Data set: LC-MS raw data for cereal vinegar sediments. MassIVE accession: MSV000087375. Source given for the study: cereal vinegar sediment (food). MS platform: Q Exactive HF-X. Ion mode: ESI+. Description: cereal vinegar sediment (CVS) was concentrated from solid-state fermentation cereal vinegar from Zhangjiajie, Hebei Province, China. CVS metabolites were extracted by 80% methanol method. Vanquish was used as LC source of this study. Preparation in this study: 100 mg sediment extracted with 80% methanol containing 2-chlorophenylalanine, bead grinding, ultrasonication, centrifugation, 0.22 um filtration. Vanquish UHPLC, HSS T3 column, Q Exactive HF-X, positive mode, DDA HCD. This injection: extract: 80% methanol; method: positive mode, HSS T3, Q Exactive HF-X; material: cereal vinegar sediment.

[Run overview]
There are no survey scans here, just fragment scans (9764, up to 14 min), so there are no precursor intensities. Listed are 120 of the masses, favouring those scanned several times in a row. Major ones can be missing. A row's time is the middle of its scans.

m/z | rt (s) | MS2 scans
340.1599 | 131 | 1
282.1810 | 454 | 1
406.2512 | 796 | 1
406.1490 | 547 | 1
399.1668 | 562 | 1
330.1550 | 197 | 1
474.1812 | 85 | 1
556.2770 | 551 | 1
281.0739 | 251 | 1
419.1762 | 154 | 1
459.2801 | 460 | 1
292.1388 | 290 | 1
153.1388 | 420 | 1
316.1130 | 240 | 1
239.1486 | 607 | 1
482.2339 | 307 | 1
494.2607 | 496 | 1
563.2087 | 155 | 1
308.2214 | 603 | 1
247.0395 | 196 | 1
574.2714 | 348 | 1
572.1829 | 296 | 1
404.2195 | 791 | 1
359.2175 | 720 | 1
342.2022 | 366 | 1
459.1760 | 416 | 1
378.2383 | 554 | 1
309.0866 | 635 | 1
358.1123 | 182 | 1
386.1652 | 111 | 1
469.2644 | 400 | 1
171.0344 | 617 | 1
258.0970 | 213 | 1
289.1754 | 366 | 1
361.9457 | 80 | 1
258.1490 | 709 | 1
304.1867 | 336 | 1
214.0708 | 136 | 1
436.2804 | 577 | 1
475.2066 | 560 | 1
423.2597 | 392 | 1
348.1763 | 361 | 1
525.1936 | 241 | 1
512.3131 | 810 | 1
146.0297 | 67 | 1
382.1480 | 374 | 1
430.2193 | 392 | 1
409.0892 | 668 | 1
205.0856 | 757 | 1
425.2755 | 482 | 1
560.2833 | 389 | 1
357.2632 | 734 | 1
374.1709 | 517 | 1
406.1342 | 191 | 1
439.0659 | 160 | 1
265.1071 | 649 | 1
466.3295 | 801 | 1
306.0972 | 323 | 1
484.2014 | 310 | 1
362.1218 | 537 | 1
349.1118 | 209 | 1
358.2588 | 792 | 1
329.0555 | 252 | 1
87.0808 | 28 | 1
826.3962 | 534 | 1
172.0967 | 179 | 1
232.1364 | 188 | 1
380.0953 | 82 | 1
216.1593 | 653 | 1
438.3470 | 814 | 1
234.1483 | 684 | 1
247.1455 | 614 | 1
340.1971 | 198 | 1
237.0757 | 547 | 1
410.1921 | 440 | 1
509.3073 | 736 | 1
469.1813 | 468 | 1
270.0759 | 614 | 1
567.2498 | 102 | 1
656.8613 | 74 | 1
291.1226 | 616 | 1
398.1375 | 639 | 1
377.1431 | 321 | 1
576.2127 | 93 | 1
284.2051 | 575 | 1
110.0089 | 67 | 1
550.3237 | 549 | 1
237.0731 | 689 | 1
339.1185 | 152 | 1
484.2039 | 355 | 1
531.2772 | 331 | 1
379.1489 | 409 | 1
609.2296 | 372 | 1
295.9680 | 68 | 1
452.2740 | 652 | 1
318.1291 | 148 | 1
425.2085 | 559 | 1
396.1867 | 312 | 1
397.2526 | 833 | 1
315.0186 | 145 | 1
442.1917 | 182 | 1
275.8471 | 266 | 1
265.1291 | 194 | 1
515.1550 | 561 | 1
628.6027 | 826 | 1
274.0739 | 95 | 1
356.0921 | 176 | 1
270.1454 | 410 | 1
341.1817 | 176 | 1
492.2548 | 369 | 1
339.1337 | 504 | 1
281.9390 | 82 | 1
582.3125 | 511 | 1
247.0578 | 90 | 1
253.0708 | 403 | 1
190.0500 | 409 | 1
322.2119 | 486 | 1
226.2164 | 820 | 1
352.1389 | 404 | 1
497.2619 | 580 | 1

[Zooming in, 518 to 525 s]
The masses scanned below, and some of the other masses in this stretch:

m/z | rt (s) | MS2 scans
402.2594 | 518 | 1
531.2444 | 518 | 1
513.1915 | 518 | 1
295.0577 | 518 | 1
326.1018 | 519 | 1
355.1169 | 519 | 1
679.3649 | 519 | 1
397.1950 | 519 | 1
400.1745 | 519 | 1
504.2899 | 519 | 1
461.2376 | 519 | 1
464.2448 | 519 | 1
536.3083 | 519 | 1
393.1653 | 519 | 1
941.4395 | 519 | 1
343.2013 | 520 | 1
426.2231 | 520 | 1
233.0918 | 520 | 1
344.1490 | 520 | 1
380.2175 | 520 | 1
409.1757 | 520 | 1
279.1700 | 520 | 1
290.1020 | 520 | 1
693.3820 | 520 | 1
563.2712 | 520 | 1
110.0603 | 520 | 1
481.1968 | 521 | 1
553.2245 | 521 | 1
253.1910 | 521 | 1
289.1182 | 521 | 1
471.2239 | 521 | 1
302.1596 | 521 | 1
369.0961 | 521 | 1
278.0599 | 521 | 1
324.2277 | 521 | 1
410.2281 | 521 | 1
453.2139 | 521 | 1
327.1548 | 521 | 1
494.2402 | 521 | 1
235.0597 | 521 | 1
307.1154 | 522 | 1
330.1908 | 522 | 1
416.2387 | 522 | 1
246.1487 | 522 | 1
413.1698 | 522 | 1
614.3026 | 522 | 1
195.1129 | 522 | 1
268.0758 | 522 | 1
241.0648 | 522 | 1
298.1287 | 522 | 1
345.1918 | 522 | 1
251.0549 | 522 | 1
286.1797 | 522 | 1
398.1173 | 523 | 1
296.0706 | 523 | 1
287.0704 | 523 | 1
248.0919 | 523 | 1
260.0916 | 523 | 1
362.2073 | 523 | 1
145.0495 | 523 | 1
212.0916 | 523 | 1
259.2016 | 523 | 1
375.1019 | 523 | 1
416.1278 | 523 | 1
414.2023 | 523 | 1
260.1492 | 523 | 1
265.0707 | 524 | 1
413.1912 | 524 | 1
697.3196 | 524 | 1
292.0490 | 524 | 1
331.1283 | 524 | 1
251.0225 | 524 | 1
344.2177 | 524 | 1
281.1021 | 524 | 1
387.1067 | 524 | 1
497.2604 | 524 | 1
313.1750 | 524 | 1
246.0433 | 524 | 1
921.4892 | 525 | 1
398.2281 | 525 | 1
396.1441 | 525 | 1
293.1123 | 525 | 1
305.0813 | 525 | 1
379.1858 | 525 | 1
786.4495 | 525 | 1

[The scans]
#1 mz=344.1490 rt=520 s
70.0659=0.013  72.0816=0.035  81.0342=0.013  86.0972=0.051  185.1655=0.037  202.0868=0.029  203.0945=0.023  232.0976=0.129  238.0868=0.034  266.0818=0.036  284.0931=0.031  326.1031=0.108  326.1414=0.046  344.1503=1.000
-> Likely formula C19H21NO5 ([M+H]+, ion C19H22NO5+).
Peaks:
70.0659: C4H8N+
72.0816: C4H10N+
81.0342: C5H5O+
86.0972: C5H12N+
202.0868: C12H12NO2+
203.0945: C12H13NO2+•
232.0976: C13H14NO3+
238.0868: C15H12NO2+
266.0818: C16H12NO3+
284.0931: C16H14NO4+ (loss of C3H8O)
326.1414: C19H20NO4+ (loss of H2O)
344.1503: precursor

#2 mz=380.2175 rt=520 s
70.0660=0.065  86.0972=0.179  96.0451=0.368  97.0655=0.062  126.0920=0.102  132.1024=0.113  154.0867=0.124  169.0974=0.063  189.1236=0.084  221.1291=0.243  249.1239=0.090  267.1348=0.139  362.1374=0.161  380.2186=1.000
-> Tentative composition C19H30N3O5+.
Peaks:
70.0660: C4H8N+
86.0972: C5H12N+
96.0451: C5H6NO+
97.0655: C6H9O+
126.0920: C7H12NO+
132.1024: C6H14NO2+
154.0867: C8H12NO2+
169.0974: C8H13N2O2+
189.1236: C8H17N2O3+
221.1291: C12H17N2O2+
249.1239: C13H17N2O3+
267.1348: C13H19N2O4+
380.2186: precursor

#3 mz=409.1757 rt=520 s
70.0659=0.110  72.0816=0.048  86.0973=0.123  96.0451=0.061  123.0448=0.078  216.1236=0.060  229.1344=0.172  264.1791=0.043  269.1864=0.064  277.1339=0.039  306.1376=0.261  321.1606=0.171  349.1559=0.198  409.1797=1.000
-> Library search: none. Ranked ion formulas (unconfirmed): C23H25N2O5+, score 0.83. If right, neutral C23H24N2O5, [M+H]+. Under C23H25N2O5+: fragment formulas: 349.1559 C21H21N2O3+, 321.1606 C20H21N2O2+, 277.1339 C18H17N2O+, 229.1344 C14H17N2O+, 216.1236 C10H18NO4+, 123.0448 C7H7O2+, 96.0451 C5H6NO+, 86.0973 C5H12N+, 72.0816 C4H10N+, 70.0659 C4H8N+. Precursor loses C2H4O2 to 349.1559, C5H8O4 to 277.1339.

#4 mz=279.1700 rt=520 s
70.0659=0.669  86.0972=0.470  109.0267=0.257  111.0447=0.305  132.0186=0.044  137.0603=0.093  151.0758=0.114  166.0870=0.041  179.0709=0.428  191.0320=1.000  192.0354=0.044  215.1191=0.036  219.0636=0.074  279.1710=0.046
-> Likely formula C15H22N2O3 ([M+H]+, ion C15H23N2O3+). Likely class: Carboxylic acids and derivatives.
Peaks:
70.0659: C4H8N+
86.0972: C5H12N+
111.0447: C6H7O2+
137.0603: C8H9O2+
151.0758: C9H11O2+
166.0870: C9H12NO2+
179.0709: C10H11O3+
279.1710: precursor

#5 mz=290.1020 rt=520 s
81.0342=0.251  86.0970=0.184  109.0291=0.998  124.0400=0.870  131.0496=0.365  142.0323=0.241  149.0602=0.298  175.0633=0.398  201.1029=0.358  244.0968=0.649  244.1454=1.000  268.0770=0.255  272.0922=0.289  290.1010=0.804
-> Likely formula C15H15NO5 ([M+H]+, ion C15H16NO5+).
Peaks:
81.0342: C5H5O+
109.0291: C6H5O2+
124.0400: C6H6NO2+
131.0496: C9H7O+
149.0602: C9H9O2+
175.0633: C10H9NO2+•
272.0922: C15H14NO4+ (loss of H2O)
290.1010: precursor

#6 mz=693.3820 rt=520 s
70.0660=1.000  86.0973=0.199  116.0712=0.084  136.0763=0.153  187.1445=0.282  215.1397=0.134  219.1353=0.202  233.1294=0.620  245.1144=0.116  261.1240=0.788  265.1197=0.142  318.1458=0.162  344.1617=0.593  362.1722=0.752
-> Likely formula C33H52N6O10 ([M+H]+, ion C33H53N6O10+).
Peaks:
70.0660: C4H8N+
86.0973: C5H12N+
116.0712: C5H10NO2+
136.0763: C8H10NO+
187.1445: C9H19N2O2+
215.1397: C10H19N2O3+
219.1353: C9H19N2O4+
233.1294: C13H17N2O2+
245.1144: C10H17N2O5+
261.1240: C14H17N2O3+
265.1197: C13H17N2O4+
318.1458: C16H20N3O4+
344.1617: C18H22N3O4+
362.1722: C18H24N3O5+

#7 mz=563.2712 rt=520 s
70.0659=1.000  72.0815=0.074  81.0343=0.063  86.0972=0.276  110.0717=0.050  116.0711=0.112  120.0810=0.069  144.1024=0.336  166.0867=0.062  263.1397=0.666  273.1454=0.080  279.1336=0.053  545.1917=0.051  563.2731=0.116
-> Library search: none. Ranked ion formulas (unconfirmed): C27H39N4O9+, score 0.10. Fragments with one fitting formula: 144.1024 C7H14NO2+, 120.0810 C8H10N+, 116.0711 C5H10NO2+, 110.0717 C5H8N3+, 86.0972 C5H12N+, 81.0343 C5H5O+, 72.0815 C4H10N+, 70.0659 C4H8N+. Possible markers: 86.0972 (leucine or isoleucine immonium), 70.0659 (proline immonium).

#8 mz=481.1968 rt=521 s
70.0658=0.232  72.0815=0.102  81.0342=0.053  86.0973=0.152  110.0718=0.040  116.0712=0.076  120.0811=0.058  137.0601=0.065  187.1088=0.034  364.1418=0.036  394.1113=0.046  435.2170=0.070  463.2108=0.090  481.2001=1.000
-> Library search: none. Ranked ion formulas (unconfirmed): C26H29N2O7+, score 0.48. Fragments with one fitting formula: 120.0811 C8H10N+, 116.0712 C5H10NO2+, 110.0718 C5H8N3+, 86.0973 C5H12N+, 81.0342 C5H5O+, 72.0815 C4H10N+, 70.0658 C4H8N+. Possible markers: 120.0811 (phenylalanine immonium), 110.0718 (histidine immonium), 86.0973 (leucine or isoleucine immonium).

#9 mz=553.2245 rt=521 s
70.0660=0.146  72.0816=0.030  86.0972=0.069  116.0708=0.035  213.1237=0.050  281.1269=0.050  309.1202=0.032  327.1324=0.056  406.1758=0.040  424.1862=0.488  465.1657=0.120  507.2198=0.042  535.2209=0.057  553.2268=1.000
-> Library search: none. No formula scored well. Fragments with one fitting formula: 116.0708 C5H10NO2+, 86.0972 C5H12N+, 72.0816 C4H10N+, 70.0660 C4H8N+. Possible markers: 70.0660 (proline immonium).

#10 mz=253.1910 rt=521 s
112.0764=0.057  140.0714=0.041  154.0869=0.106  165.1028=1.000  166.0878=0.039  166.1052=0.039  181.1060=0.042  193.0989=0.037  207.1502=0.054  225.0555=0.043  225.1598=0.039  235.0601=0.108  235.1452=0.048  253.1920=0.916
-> Tentative composition C14H25N2O2+. This spectrum alone may not be enough to confirm it.
Ranked candidates for C14H21NO2 [M+NH4]+:
N-hexanoyltyramine, CCCCCC(=O)NCCc1ccc(O)cc1: 36%
other: 64%
Peaks:
112.0764: C6H10NO+
140.0714: C7H10NO2+
154.0869: C8H12NO2+ (loss of C6H13N)
165.1028: C9H13N2O+ (loss of C5H12O)
207.1502: C12H19N2O+ (loss of C2H6O)
253.1920: precursor

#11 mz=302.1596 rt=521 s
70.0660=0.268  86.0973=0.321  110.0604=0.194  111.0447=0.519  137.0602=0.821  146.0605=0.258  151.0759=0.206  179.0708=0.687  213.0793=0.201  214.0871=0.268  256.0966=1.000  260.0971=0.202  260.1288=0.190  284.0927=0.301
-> Tentative composition C14H24NO6+.
Peaks:
70.0660: C4H8N+
86.0973: C5H12N+
110.0604: C6H8NO+
111.0447: C6H7O2+
137.0602: C8H9O2+
146.0605: C9H8NO+
151.0759: C9H11O2+
214.0871: C13H12NO2+

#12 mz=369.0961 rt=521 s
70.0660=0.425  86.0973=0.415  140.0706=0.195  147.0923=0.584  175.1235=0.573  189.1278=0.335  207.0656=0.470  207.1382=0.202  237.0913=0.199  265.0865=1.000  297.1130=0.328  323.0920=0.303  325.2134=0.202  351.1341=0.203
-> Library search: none. Ranked ion formulas (unconfirmed): C15H18ClN4O5+, score 0.12. Precursor loses CH2O2 to 323.0920. Fragments with one fitting formula: 147.0923 C9H11N2+, 86.0973 C5H12N+, 70.0660 C4H8N+. Possible markers: 86.0973 (leucine or isoleucine immonium), 70.0660 (proline immonium).

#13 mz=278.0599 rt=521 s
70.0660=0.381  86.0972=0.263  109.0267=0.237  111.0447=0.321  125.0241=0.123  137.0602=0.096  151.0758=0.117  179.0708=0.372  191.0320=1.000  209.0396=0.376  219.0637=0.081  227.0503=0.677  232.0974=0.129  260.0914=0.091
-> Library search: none. No formula scored well. Fragments with one fitting formula: 125.0241 C6H5O3+, 111.0447 C6H7O2+, 70.0660 C4H8N+. Possible markers: 70.0660 (proline immonium).

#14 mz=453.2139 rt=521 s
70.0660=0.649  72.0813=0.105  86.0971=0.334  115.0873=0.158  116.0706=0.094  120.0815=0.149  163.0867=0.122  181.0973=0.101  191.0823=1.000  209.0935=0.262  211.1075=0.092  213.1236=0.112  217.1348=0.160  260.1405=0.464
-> Likely formula C24H28N4O5 ([M+H]+, ion C24H29N4O5+).
Peaks:
70.0660: C4H8N+
72.0813: C4H10N+
86.0971: C5H12N+
115.0873: C5H11N2O+
116.0706: C5H10NO2+
120.0815: C8H10N+
163.0867: C9H11N2O+
181.0973: C9H13N2O2+
191.0823: C10H11N2O2+
209.0935: C10H13N2O3+
213.1236: C10H17N2O3+
217.1348: C13H17N2O+
260.1405: C14H18N3O2+

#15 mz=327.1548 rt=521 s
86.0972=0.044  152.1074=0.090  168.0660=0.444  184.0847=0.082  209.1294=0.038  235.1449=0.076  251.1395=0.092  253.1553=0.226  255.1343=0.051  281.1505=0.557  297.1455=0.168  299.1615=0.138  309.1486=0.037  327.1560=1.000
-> Likely formula C15H22N2O6 ([M+H]+, ion C15H23N2O6+).
Peaks:
86.0972: C5H12N+
152.1074: C9H14NO+
168.0660: C8H10NO3+
184.0847: C8H12N2O3+•
209.1294: C11H17N2O2+
235.1449: C13H19N2O2+ (loss of C2H4O4)
251.1395: C13H19N2O3+ (loss of C2H4O3)
253.1553: C13H21N2O3+ (loss of C2H2O3)
255.1343: C12H19N2O4+ (loss of C3H4O2)
281.1505: C14H21N2O4+ (loss of CH2O2)
297.1455: C14H21N2O5+ (loss of CH2O)
299.1615: C14H23N2O5+ (loss of CO)
327.1560: precursor

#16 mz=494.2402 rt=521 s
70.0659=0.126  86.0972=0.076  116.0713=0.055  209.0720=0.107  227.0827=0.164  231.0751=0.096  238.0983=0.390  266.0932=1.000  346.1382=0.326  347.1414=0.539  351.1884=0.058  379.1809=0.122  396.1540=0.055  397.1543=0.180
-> Tentative composition C26H32N5O5+. Another ion of the same compound would help confirm this.
Peaks:
70.0659: C4H8N+
86.0972: C5H12N+
116.0713: C5H10NO2+
209.0720: C13H9N2O+
227.0827: C13H11N2O2+
238.0983: C14H12N3O+
266.0932: C15H12N3O2+
347.1414: C21H19N2O3+
351.1884: C25H23N2+
397.1543: C23H19N5O2+•

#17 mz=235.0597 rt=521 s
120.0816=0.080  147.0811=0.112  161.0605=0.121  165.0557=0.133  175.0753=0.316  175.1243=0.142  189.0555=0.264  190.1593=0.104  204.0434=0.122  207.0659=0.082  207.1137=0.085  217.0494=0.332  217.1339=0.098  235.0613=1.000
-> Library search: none. No formula scored well. Precursor loses H2O to 217.0494, CO to 207.0659, CH2O2 to 189.0555, C2H2O3 to 161.0605.

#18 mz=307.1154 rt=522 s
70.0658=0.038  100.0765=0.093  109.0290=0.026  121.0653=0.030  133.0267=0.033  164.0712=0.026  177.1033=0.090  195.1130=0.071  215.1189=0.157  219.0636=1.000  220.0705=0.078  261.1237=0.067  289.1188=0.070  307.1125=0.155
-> Tentative composition C14H20NaO6+. Another ion of the same compound would help confirm this.
Peaks:
219.0636: C10H12NaO4+ (loss of C4H8O2)

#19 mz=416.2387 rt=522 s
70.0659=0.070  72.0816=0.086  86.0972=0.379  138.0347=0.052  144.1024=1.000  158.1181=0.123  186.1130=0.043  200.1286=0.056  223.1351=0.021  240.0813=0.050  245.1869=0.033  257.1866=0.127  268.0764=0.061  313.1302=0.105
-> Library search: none. Ranked ion formulas (unconfirmed): C19H34N3O7+, score 0.59. If right, neutral C19H33N3O7, [M+H]+. Under C19H34N3O7+: fragments: 313.1302 C15H21O7+, 257.1866 C13H25N2O3+, 200.1286 C10H18NO3+, 186.1130 C9H16NO3+, 158.1181 C8H16NO2+, 144.1024 C7H14NO2+, 86.0972 C5H12N+, 72.0816 C4H10N+, 70.0659 C4H8N+.

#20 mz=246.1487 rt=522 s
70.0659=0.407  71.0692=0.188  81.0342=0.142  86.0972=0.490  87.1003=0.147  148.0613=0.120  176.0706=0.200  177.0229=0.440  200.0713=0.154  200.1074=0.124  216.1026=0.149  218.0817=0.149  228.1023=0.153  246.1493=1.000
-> Tentative composition C15H20NO2+.
Peaks:
70.0659: C4H8N+
81.0342: C5H5O+
86.0972: C5H12N+
176.0706: C10H10NO2+ (loss of C5H10)
200.1074: C13H14NO+ (loss of C2H6O)
216.1026: C13H14NO2+ (loss of C2H6)
246.1493: precursor

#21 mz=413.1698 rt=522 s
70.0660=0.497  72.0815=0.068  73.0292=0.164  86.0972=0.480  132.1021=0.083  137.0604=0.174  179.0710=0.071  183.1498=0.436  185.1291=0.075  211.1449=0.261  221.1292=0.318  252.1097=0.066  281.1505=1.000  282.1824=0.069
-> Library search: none. No formula scored well. Fragments with one fitting formula: 132.1021 C6H14NO2+, 86.0972 C5H12N+, 73.0292 C3H5O2+, 72.0815 C4H10N+, 70.0660 C4H8N+. Possible markers: 86.0972 (leucine or isoleucine immonium), 70.0660 (proline immonium).

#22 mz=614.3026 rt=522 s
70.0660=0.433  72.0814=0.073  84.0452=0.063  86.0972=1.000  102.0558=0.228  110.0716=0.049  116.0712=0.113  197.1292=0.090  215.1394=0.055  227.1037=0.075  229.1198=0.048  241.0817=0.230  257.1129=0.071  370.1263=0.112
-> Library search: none. No formula scored well. Fragments with one fitting formula: 116.0712 C5H10NO2+, 102.0558 C4H8NO2+, 86.0972 C5H12N+, 84.0452 C4H6NO+, 72.0814 C4H10N+, 70.0660 C4H8N+. Possible markers: 86.0972 (leucine or isoleucine immonium), 70.0660 (proline immonium).

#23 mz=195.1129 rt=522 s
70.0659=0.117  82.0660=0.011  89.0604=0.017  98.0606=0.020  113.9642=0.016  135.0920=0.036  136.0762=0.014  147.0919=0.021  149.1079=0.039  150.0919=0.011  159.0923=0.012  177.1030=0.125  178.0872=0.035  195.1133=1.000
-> The ion is C10H15N2O2+.
Peaks:
70.0659: C4H8N+
82.0660: C5H8N+
98.0606: C5H8NO+ (loss of C5H7NO)
135.0920: C8H11N2+ (loss of C2H4O2)
136.0762: C8H10NO+ (loss of C2H5NO)
147.0919: C9H11N2+ (loss of CH4O2)
149.1079: C9H13N2+ (loss of CH2O2)
150.0919: C9H12NO+ (loss of CH3NO)
159.0923: C10H11N2+ (loss of 2 H2O)
177.1030: C10H13N2O+ (loss of H2O)
178.0872: C10H12NO2+ (loss of NH3)
195.1133: precursor

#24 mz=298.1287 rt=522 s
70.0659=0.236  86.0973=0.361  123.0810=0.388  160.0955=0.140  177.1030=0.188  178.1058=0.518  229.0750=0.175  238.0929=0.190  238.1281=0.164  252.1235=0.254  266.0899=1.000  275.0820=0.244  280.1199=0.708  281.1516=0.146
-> Tentative composition C14H20NO6+.
Peaks:
70.0659: C4H8N+
86.0973: C5H12N+
123.0810: C8H11O+
229.0750: C13H11NO3+•
252.1235: C13H18NO4+ (loss of CH2O2)
280.1199: C14H18NO5+ (loss of H2O)

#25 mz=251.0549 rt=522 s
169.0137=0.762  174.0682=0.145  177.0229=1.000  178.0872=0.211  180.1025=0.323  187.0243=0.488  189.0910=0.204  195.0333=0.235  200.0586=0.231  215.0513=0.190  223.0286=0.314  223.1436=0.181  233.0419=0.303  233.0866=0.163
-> Tentative composition C12H11O6+.

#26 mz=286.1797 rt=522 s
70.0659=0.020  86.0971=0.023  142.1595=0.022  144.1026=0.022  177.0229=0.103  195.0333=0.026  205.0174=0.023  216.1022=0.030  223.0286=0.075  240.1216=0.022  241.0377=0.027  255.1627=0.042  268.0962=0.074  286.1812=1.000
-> Likely calcium adduct ion: CaC12H28N3O2+.

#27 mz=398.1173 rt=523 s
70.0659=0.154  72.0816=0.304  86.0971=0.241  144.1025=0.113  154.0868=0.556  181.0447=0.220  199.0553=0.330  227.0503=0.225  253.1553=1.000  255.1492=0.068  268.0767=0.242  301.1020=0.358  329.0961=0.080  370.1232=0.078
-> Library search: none. No formula scored well. Fragments with one fitting formula: 154.0868 C8H12NO2+, 144.1025 C7H14NO2+, 86.0971 C5H12N+, 72.0816 C4H10N+, 70.0659 C4H8N+. Possible markers: 86.0971 (leucine or isoleucine immonium), 70.0659 (proline immonium).

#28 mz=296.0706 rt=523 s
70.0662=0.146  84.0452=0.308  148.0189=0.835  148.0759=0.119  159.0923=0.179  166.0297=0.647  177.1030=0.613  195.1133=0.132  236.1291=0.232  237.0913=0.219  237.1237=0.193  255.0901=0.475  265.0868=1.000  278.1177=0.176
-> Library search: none. No formula scored well. Fragments with one fitting formula: 159.0923 C10H11N2+, 84.0452 C4H6NO+. Possible markers: 159.0923 (tryptophan immonium), 84.0452 (glutamate or glutamine fragment).

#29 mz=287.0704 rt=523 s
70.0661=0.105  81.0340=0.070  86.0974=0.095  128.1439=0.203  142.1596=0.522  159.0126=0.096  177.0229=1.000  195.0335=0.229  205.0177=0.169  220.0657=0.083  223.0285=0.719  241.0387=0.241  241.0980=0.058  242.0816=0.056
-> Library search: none. No formula scored well. Fragments with one fitting formula: 86.0974 C5H12N+, 81.0340 C5H5O+.

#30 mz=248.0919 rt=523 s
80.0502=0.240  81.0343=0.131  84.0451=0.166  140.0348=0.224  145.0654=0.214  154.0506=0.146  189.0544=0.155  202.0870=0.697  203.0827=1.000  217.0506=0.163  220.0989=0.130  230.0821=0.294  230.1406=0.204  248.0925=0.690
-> Tentative composition C13H14NO4+.
Peaks:
80.0502: C5H6N+
81.0343: C5H5O+
84.0451: C4H6NO+
140.0348: C6H6NO3+
145.0654: C10H9O+
154.0506: C7H8NO3+ (loss of C6H6O)
202.0870: C12H12NO2+ (loss of CH2O2)
217.0506: C12H9O4+ (loss of CH5N)
230.0821: C13H12NO3+ (loss of H2O)
248.0925: precursor

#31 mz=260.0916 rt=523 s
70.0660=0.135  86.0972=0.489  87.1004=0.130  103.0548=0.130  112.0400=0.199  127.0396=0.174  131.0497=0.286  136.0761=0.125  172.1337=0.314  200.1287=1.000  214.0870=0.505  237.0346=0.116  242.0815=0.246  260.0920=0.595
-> Likely formula C14H13NO4 ([M+H]+, ion C14H14NO4+).

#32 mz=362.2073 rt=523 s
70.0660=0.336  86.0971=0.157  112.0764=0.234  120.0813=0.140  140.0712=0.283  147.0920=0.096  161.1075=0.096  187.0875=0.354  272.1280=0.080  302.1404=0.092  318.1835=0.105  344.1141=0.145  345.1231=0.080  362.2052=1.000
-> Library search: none. Ranked ion formulas (unconfirmed): C19H28N3O4+, score 0.88. If right, neutral C19H27N3O4, [M+H]+. Under C19H28N3O4+: peaks explained: 318.1835 C17H24N3O3+, 302.1404 C17H20NO4+, 187.0875 C11H11N2O+, 161.1075 C10H13N2+, 147.0920 C9H11N2+, 140.0712 C7H10NO2+, 120.0813 C8H10N+, 112.0764 C6H10NO+, 86.0971 C5H12N+, 70.0660 C4H8N+.

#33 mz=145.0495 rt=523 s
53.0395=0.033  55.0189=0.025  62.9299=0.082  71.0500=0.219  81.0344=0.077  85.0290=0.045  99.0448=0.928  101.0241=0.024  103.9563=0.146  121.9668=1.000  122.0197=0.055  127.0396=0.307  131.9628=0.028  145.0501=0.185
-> The ion is C6H9O4+.
Peaks:
71.0500: C4H7O+ (loss of C2H2O3)
81.0344: C5H5O+ (loss of CH2O2 + H2O)
85.0290: C4H5O2+ (loss of C2H4O2)
99.0448: C5H7O2+ (loss of CH2O2)
127.0396: C6H7O3+ (loss of H2O)
145.0501: precursor

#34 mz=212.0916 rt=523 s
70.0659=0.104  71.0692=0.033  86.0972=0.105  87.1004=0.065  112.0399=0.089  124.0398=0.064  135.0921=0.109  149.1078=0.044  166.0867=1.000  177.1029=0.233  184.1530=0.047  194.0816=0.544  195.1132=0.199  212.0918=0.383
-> Likely formula C10H13NO4 ([M+H]+, ion C10H14NO4+).
Peaks:
70.0659: C4H8N+
112.0399: C5H6NO2+
124.0398: C6H6NO2+ (loss of C4H8O2)
166.0867: C9H12NO2+ (loss of CH2O2)
194.0816: C10H12NO3+ (loss of H2O)
212.0918: precursor

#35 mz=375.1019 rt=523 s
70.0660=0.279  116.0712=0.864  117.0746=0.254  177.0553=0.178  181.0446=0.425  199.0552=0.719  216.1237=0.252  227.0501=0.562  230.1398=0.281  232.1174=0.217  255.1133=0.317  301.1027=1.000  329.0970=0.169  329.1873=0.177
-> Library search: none. Ranked ion formulas (unconfirmed): C18H19N2O5S+, score 0.09. Precursor loses CH2O2 to 329.0970, C2H2O3 to 301.1027. Fragments with one fitting formula: 116.0712 C5H10NO2+, 70.0660 C4H8N+. Possible markers: 70.0660 (proline immonium).

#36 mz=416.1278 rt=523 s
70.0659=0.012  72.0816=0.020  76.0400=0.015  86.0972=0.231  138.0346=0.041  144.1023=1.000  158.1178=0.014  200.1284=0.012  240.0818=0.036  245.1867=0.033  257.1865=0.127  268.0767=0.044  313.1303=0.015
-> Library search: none. Ranked ion formulas (unconfirmed): C28H18NO3+, score 0.71. If right, neutral C28H17NO3, [M+H]+. Fragments with one fitting formula: 144.1023 C7H14NO2+, 86.0972 C5H12N+. Possible markers: 86.0972 (leucine or isoleucine immonium).

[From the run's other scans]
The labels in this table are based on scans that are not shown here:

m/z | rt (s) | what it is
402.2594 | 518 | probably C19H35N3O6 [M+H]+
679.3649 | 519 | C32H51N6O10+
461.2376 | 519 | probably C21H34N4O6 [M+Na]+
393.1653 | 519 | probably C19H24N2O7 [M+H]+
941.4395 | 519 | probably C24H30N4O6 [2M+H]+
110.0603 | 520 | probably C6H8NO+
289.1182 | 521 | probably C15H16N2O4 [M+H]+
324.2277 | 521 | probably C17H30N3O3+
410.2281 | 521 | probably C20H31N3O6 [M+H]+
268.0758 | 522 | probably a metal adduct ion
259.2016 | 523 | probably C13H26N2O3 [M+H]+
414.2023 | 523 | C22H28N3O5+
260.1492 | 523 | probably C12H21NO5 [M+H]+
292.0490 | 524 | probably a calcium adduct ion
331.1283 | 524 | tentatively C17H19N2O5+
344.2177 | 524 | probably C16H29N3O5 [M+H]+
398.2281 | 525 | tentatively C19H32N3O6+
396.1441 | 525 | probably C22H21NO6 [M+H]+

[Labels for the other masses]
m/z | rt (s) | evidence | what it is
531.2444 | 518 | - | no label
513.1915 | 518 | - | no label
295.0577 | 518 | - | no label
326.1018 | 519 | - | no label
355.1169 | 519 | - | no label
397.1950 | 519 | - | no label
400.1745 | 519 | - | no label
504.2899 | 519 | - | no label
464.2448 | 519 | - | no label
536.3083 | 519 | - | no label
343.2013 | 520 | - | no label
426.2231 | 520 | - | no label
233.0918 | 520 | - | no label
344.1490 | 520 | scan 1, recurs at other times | probably C19H21NO5 [M+H]+ (perhaps background, or a peak's tail)
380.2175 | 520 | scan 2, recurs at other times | tentatively C19H30N3O5+ (perhaps background, or a peak's tail)
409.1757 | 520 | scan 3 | no label
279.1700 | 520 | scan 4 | probably C15H22N2O3 [M+H]+
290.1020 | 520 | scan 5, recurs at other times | probably C15H15NO5 [M+H]+ (perhaps background, or a peak's tail)
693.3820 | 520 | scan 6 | probably C33H52N6O10 [M+H]+
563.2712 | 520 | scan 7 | no label
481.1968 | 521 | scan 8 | no label
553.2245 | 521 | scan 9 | no label
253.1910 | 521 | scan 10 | tentatively C14H25N2O2+
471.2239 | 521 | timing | probably [M+H]+ of the molecule that gives 941.4395 (C24H30N4O6)
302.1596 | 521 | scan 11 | tentatively C14H24NO6+
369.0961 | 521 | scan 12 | no label
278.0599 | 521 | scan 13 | no label
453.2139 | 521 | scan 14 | probably C24H28N4O5 [M+H]+
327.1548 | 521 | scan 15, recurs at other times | probably C15H22N2O6 [M+H]+ (perhaps background, or a peak's tail)
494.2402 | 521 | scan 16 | tentatively C26H32N5O5+
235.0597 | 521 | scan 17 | no label
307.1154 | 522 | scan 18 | tentatively C14H20NaO6+
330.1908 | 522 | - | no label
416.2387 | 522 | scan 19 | no label
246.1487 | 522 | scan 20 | tentatively C15H20NO2+
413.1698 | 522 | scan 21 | no label
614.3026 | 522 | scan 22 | no label
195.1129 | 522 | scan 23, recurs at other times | C10H15N2O2+ (perhaps background, or a peak's tail)
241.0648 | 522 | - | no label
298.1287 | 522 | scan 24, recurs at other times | tentatively C14H20NO6+ (perhaps background, or a peak's tail)
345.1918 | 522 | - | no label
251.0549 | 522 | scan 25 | tentatively C12H11O6+
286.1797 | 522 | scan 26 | probably a calcium adduct ion
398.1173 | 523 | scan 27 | no label
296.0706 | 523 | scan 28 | no label
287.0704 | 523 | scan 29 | no label
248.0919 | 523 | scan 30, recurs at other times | tentatively C13H14NO4+ (perhaps background, or a peak's tail)
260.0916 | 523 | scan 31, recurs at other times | probably C14H13NO4 [M+H]+ (perhaps background, or a peak's tail)
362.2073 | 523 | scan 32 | no label
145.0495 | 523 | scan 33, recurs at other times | C6H9O4+ (perhaps background, or a peak's tail)
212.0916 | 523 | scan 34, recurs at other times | probably C10H13NO4 [M+H]+ (perhaps background, or a peak's tail)
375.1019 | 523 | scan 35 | no label
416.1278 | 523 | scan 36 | no label
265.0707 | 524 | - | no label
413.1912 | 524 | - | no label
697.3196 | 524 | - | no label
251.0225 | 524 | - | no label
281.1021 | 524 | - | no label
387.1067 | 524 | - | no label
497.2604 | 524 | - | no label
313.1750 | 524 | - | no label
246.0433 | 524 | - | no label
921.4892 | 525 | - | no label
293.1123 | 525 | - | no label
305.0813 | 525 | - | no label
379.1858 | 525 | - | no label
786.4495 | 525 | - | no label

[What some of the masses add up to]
- At 519 s, 2 masses probably come from one molecule, C24H30N4O6: 941.4395 [2M+H]+ and 471.2239 [M+H]+.